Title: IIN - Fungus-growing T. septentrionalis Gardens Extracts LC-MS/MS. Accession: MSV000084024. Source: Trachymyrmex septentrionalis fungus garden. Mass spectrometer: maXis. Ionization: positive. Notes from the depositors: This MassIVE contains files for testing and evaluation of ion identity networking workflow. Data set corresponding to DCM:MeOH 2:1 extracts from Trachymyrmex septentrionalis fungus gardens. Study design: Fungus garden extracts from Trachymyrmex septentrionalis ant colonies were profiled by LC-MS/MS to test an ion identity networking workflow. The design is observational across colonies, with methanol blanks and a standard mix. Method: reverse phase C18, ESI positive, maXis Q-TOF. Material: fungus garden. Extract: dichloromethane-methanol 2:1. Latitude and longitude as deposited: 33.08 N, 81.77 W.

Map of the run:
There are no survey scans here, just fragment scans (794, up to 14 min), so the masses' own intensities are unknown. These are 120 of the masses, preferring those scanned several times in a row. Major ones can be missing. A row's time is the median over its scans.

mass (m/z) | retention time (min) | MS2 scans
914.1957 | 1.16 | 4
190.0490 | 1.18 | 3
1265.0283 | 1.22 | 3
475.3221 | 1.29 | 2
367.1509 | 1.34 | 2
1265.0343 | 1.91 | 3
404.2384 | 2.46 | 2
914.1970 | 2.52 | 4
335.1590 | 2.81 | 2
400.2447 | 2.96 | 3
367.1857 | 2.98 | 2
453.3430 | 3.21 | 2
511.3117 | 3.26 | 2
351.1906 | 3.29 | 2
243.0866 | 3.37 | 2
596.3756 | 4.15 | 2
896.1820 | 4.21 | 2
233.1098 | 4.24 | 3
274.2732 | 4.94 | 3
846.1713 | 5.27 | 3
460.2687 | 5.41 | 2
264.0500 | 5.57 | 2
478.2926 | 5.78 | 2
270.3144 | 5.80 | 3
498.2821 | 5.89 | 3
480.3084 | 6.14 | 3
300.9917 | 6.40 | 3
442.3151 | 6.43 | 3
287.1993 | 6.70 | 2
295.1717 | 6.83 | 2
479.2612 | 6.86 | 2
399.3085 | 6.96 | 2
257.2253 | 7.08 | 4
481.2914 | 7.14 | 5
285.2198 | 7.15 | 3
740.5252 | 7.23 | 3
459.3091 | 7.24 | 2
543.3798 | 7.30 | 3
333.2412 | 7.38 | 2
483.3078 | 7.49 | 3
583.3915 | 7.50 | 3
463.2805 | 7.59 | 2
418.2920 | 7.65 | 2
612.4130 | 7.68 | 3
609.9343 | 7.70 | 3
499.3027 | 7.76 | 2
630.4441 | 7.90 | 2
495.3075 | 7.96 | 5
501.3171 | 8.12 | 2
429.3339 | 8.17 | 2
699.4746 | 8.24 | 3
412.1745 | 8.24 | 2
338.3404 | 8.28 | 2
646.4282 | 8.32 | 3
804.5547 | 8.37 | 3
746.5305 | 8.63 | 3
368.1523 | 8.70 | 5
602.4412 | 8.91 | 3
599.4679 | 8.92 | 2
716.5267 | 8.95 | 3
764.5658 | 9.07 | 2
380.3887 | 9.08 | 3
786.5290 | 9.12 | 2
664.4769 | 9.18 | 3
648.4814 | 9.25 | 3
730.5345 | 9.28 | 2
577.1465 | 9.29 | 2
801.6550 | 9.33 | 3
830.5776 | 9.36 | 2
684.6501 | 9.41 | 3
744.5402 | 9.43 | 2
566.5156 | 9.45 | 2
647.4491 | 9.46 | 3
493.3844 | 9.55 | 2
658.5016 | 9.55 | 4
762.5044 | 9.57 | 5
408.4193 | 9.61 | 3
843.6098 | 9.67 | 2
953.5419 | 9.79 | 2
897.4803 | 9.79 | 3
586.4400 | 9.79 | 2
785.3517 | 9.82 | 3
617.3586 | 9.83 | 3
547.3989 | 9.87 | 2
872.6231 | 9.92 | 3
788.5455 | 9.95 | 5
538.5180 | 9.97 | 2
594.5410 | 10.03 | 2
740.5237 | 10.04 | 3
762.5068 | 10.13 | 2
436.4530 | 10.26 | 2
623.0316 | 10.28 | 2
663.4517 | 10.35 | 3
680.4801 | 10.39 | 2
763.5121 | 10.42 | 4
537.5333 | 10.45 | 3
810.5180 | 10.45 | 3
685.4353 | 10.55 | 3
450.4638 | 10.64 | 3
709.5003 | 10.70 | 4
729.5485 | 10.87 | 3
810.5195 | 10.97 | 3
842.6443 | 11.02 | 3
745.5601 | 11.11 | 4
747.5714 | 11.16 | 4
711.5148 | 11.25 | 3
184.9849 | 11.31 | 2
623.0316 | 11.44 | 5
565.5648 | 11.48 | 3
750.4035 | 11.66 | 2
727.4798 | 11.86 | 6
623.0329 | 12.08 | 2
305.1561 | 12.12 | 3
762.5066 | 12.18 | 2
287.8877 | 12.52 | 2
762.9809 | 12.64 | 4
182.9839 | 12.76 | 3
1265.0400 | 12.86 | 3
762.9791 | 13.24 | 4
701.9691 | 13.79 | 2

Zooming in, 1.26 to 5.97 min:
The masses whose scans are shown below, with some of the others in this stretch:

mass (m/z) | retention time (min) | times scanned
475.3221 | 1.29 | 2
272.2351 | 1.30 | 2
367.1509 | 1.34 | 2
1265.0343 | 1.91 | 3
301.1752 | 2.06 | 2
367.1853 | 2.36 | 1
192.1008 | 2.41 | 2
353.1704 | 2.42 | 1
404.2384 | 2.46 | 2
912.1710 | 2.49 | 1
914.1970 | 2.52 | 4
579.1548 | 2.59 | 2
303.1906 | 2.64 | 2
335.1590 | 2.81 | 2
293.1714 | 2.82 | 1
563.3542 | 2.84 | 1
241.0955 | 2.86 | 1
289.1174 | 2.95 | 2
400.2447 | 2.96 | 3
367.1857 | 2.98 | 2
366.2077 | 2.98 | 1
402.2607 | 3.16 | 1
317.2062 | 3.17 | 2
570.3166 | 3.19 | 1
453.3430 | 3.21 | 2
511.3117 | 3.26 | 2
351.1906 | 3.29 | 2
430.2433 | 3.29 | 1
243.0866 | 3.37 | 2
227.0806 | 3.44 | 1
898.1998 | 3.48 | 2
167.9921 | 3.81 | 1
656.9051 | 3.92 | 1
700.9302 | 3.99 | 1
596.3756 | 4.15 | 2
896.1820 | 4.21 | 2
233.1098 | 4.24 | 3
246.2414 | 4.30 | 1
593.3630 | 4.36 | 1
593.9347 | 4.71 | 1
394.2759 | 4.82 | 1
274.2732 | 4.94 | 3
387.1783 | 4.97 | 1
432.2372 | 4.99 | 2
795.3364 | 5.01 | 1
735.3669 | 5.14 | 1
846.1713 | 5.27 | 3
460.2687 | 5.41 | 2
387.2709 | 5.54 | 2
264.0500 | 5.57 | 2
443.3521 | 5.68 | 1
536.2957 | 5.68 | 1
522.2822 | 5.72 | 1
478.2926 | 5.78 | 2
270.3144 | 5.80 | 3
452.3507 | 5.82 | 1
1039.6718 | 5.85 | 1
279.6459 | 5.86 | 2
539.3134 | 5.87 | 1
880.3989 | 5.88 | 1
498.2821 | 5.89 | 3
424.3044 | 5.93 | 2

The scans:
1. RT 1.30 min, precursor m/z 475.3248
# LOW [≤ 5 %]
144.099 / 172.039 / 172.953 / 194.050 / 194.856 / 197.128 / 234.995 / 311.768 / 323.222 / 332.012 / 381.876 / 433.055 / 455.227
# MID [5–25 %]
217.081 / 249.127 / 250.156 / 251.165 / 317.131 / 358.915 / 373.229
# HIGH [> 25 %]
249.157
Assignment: Best ion formula, uncertain: C24H44N4NaO4+. Another ion of the same compound would help confirm this.
Annotated peaks: 251.165 C15H23O3+; 197.128 C10H17N2O2+

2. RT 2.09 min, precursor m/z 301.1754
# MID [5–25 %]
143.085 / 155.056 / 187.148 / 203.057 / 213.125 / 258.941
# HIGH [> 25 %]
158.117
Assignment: Ranked ion formulas (unconfirmed): C14H25N2O5+, score 0.21.

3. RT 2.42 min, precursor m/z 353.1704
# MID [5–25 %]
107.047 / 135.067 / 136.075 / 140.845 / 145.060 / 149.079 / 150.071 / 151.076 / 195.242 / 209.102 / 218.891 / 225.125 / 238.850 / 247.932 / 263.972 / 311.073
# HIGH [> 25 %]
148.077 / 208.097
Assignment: Best ion formula, uncertain: C17H25N2O6+.
Annotated peaks: 225.125 C16H17O+; 208.097 C11H14NO3+; 151.076 C9H11O2+; 145.060 C5H9N2O3+; 136.075 C8H10NO+

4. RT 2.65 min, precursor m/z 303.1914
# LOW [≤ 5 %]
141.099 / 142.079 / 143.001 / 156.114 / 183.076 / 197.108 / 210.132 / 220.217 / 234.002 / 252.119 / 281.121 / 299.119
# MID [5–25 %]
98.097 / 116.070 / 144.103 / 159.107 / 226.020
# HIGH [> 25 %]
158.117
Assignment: Ion C14H27N2O5+, likely [M+H]+ of C14H26N2O5; structure open. Class: Carboxylic acids and derivatives.
Annotated peaks: 158.117 C8H16NO2+; 144.103 C7H14NO2+; 116.070 C5H10NO2+; 98.097 C6H12N+

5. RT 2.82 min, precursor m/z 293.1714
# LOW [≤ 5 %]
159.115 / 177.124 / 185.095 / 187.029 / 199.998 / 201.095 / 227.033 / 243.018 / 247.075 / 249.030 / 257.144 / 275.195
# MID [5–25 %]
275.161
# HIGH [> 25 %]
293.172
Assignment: Best ion formula, uncertain: C15H26NaO4+.
Annotated peaks: 293.172 C15H26NaO4+ precursor; 275.161 C15H24NaO3+ (H2O lost); 177.124 C10H18NaO+

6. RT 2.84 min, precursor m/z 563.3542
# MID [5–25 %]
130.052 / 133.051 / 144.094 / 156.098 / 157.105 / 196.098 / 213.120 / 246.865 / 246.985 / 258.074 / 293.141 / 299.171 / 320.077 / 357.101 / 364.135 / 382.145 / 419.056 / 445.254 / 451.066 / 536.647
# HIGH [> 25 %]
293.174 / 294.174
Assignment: Best ion formula, uncertain: C30H52NaO8+.

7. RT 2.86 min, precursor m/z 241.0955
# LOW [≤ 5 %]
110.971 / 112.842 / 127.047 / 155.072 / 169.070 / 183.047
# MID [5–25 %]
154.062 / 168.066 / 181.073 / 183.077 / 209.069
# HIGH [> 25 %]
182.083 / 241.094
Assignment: Mass differences fit CH4O to 209.069, C2H4O2 to 181.073.

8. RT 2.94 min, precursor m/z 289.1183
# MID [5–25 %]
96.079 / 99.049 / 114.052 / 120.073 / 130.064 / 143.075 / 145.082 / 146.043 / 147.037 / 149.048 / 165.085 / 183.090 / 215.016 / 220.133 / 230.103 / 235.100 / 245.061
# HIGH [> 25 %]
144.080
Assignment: Best ion formula, uncertain: C15H17N2O4+.
Annotated peaks: 183.090 C12H11N2+; 146.043 C5H8NO4+; 144.080 C10H10N+; 130.064 C9H8N+; 96.079 C6H10N+

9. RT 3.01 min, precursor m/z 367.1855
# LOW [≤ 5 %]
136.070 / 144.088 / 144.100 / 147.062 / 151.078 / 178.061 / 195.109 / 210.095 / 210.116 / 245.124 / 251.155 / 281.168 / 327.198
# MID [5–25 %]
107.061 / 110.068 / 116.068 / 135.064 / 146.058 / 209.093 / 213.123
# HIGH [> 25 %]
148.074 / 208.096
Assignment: Ion C18H27N2O6+, likely [M+H]+ of C18H26N2O6; structure open.
Annotated peaks: 251.155 C17H19N2+; 213.123 C10H17N2O3+; 209.093 C10H13N2O3+; 208.096 C11H14NO3+; 148.074 C9H10NO+; 135.064 C5H11O4+; 107.061 C6H7N2+

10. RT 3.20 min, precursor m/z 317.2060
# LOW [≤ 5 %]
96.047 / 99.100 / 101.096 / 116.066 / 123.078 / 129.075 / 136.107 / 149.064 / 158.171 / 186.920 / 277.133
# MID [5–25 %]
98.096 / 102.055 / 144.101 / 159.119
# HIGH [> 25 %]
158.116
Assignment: Low-mass fragments fit 102.055 C4H8NO2+, 98.096 C6H12N+.

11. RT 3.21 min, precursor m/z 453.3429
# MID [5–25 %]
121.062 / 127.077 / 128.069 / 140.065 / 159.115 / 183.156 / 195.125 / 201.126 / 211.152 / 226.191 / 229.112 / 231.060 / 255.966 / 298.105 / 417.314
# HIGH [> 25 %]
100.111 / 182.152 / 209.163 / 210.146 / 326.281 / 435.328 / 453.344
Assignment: Best ion formula, uncertain: C24H45N4O4+. Another ion of the same compound would help confirm this.
Annotated peaks: 453.344 C24H45N4O4+ precursor; 326.281 C18H36N3O2+; 226.191 C12H24N3O+; 210.146 C7H20N3O4+; 209.163 C12H21N2O+; 195.125 C9H15N4O+; 159.115 C12H15+; 121.062 C3H9N2O3+

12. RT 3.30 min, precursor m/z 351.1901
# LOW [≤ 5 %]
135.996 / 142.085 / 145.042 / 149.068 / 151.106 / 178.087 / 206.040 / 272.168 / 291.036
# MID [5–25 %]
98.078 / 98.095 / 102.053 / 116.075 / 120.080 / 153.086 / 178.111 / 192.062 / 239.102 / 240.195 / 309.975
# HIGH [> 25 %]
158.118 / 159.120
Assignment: Best ion formula, uncertain: C18H27N2O5+.
Annotated peaks: 239.102 C11H15N2O4+; 178.087 C10H12NO2+; 158.118 C8H16NO2+; 153.086 C4H13N2O4+; 151.106 C5H15N2O3+; 142.085 C7H12NO2+; 120.080 C8H10N+; 98.095 C6H12N+
Structure candidates for C18H26N2O5 [M+H]+, most likely first: 14% CC(C)CC(NC(C)C(=O)O)C(=O)NC(Cc1ccccc1)C(=O)O; 3% CC(C)CC(NC(C)C(=O)NC(Cc1ccccc1)C(=O)O)C(=O)O; 83% other

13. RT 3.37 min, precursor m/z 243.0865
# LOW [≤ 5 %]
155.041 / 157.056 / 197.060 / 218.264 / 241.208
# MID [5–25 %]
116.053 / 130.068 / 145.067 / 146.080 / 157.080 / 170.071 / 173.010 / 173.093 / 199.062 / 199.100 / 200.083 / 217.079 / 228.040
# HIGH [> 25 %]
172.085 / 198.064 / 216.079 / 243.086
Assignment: [M+H]+ of C12H10N4O2, probably lumichrome, Cc1cc2nc3[nH]c(=O)[nH]c(=O)c3nc2cc1C. Class: Pteridines and derivatives. This scan alone may not settle the call.
Annotated peaks: 243.086 C12H11N4O2+ precursor; 200.083 C11H10N3O+ (HNCO lost); 199.062 C10H7N4O+ (C2H4O lost); 198.064 C11H8N3O+ (CH3NO lost); 172.085 C10H10N3+ (C2HNO2 lost); 170.071 C10H8N3+ (C2H3NO2 lost)
Structure candidates for C12H10N4O2 [M+H]+, most likely first: 83% lumichrome, Cc1cc2nc3[nH]c(=O)[nH]c(=O)c3nc2cc1C; 17% other

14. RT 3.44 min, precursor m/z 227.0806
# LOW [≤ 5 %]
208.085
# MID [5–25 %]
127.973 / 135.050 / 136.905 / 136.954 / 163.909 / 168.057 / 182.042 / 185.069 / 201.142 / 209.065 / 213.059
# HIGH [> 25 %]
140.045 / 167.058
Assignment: Ion C13H11N2O2+, likely [M+H]+ of C13H10N2O2; structure open. Some main peaks are unassigned, so the spectrum may be mixed.

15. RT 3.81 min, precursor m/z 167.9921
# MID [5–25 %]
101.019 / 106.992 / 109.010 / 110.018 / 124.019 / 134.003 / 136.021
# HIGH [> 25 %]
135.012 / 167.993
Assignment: The ion is C7H6NS2+. This scan alone may not settle the call. Some main peaks are unassigned, so the spectrum may be mixed.

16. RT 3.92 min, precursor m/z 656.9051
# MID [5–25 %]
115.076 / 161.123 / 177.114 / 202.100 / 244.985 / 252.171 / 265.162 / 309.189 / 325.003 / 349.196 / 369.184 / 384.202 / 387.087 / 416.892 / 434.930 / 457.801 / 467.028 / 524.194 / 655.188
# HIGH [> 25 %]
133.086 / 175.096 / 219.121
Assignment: Low-mass fragments fit 115.076 C6H11O2+.

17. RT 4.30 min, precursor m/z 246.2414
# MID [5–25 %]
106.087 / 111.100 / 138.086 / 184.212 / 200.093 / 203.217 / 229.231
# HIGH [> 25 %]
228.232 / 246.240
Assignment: Mass differences fit H2O to 228.232. Low-mass fragments fit 106.087 C4H12NO2+.

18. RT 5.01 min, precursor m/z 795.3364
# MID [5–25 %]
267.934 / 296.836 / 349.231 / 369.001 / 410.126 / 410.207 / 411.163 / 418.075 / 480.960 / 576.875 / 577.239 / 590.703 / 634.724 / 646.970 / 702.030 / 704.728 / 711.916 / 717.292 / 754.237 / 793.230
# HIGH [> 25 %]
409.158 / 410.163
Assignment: Best ion formula, uncertain: C44H52NaO12+. Another ion of the same compound would help confirm this.

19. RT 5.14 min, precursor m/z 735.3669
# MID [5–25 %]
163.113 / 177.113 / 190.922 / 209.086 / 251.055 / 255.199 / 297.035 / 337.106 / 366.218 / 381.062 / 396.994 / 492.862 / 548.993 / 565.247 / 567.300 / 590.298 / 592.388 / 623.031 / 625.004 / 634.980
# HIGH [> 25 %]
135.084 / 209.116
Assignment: Best ion formula, uncertain: C42H55O11+. This scan alone may not settle the call.
Annotated peaks: 565.247 C32H37O9+; 381.062 C20H13O8+; 337.106 C20H17O5+; 251.055 C12H11O6+; 209.116 C12H17O3+
Structure candidates for C42H54O11 [M+H]+, most likely first: 12% CC(C)(c1ccc(OCC(O)CO)cc1)c1ccc(OCC(O)COCC(O)COc2ccc(C(C)(C)c3ccc(OCC(O)CO)cc3)cc2)cc1 (in silico); 8% CC(C)(c1ccc(OCC(O)CO)cc1)c1ccc(OCC(O)COC(CO)COc2ccc(C(C)(C)c3ccc(OCC(O)CO)cc3)cc2)cc1; 80% other

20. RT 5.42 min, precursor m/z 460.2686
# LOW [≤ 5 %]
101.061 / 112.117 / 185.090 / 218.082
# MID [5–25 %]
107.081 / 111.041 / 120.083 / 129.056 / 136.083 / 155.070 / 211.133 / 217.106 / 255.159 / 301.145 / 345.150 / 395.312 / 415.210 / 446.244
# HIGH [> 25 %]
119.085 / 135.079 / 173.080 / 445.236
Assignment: The ion is C26H38NO6+. This scan alone may not settle the call.
Annotated peaks: 415.210 C24H31O6+ (C2H7N lost); 301.145 C18H21O4+; 255.159 C14H23O4+; 218.082 C12H12NO3+; 217.106 C10H17O5+; 211.133 C12H19O3+; 173.080 C8H13O4+; 155.070 C8H11O3+; 119.085 C9H11+

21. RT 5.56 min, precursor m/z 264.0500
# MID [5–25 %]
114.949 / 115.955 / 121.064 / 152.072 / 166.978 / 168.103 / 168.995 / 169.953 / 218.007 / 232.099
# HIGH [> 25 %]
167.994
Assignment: Tentatively 2-(1,3-benzothiazol-2-ylsulfanyl)cyclohexan-1-one, O=C1CCCCC1Sc1nc2ccccc2s1 (C13H13NOS2, [M+H]+). Class: Benzothiazoles. This scan alone may not settle the call.
Annotated peaks: 218.007 C11H8NS2+ (C2H6O lost); 167.994 C7H6NS2+ (C6H8O lost); 121.064 C8H9O+
Structure candidates for C13H13NOS2 [M+H]+, most likely first: 59% 2-(1,3-benzothiazol-2-ylsulfanyl)cyclohexan-1-one, O=C1CCCCC1Sc1nc2ccccc2s1; 41% other

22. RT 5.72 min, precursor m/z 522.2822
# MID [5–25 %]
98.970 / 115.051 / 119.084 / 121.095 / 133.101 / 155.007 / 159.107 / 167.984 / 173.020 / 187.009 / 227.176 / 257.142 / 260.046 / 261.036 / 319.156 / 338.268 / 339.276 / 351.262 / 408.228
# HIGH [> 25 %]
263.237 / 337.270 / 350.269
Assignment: The ion is C24H45NO9P+.
Annotated peaks: 408.228 C22H35NO4P+; 350.269 C21H36NO3+; 338.268 C20H36NO3+; 263.237 C18H31O+; 261.036 C6H14O9P+; 260.046 C13H11NO3P+; 173.020 C3H10O6P+; 133.101 C10H13+

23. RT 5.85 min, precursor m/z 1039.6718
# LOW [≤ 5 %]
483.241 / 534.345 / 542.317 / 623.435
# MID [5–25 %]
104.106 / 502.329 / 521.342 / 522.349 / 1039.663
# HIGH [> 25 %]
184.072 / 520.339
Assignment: Best ion formula, uncertain: C52H101N2O14P2+. Some main peaks are unassigned, so the spectrum may be mixed.

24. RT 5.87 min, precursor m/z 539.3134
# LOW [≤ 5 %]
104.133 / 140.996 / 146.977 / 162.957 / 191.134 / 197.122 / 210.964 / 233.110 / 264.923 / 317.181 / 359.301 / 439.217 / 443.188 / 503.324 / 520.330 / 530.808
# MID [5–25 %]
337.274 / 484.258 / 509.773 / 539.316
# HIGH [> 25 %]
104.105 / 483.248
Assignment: Best ion formula, uncertain: C24H48N2O9P+. Another ion of the same compound would help confirm this.
Annotated peaks: 483.248 C20H40N2O9P+ (C4H8 lost)

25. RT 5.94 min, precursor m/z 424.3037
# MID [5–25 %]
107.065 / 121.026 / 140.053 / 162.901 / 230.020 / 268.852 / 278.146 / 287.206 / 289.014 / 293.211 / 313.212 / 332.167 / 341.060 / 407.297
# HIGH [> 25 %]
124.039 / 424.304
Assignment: Best ion formula, uncertain: C24H42NO5+. This scan alone may not settle the call.
Annotated peaks: 424.304 C24H42NO5+ precursor; 293.211 C18H29O3+; 124.039 C6H6NO2+

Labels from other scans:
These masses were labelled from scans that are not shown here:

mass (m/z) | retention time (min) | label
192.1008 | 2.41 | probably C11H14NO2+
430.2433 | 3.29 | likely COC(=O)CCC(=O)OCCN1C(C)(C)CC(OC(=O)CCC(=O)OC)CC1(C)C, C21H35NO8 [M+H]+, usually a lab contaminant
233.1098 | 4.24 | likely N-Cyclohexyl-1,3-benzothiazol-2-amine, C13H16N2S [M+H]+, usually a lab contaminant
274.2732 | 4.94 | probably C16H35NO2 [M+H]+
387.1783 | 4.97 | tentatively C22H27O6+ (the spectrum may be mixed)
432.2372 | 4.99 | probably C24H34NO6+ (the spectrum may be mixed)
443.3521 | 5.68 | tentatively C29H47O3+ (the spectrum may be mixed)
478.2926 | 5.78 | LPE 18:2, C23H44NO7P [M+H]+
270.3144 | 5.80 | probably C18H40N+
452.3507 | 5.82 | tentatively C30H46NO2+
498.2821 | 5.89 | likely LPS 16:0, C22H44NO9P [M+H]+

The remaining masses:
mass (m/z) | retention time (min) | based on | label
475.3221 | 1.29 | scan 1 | tentatively C24H44N4NaO4+
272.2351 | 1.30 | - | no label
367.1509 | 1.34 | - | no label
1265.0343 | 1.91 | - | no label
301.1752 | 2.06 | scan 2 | no label
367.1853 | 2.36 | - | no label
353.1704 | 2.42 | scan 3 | tentatively C17H25N2O6+
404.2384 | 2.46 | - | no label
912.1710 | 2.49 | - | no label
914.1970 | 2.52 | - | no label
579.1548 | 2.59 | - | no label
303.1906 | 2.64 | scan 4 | probably C14H26N2O5 [M+H]+
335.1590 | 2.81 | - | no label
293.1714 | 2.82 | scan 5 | tentatively C15H26NaO4+
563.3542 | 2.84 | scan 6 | tentatively C30H52NaO8+
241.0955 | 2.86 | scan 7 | no label
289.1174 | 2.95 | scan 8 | tentatively C15H17N2O4+
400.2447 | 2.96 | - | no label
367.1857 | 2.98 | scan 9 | probably C18H26N2O6 [M+H]+
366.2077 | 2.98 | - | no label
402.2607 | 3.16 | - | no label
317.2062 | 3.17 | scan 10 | no label
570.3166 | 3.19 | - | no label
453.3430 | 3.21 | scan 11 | tentatively C24H45N4O4+
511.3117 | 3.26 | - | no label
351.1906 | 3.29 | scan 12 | tentatively C18H27N2O5+
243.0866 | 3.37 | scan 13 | likely lumichrome, C12H10N4O2 [M+H]+
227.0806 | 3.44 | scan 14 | probably C13H10N2O2 [M+H]+ (the spectrum may be mixed)
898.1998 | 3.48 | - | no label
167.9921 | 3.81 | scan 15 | probably C7H6NS2+ (the spectrum may be mixed)
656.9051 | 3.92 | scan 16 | no label
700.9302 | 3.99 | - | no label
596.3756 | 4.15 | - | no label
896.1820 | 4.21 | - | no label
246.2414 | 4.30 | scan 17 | no label
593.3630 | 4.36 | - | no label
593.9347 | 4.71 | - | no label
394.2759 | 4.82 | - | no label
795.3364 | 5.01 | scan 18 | tentatively C44H52NaO12+
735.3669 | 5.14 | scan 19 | tentatively C42H55O11+
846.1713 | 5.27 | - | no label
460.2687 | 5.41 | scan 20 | probably C26H38NO6+
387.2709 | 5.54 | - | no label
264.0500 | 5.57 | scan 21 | tentatively 2-(1,3-benzothiazol-2-ylsulfanyl)cyclohexan-1-one, C13H13NOS2 [M+H]+, usually a lab contaminant
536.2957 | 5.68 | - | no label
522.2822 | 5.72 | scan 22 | C24H45NO9P+
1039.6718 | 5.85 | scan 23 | tentatively C52H101N2O14P2+ (the spectrum may be mixed)
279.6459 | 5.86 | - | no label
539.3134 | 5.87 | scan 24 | tentatively C24H48N2O9P+
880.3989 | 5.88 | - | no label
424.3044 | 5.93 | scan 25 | tentatively C24H42NO5+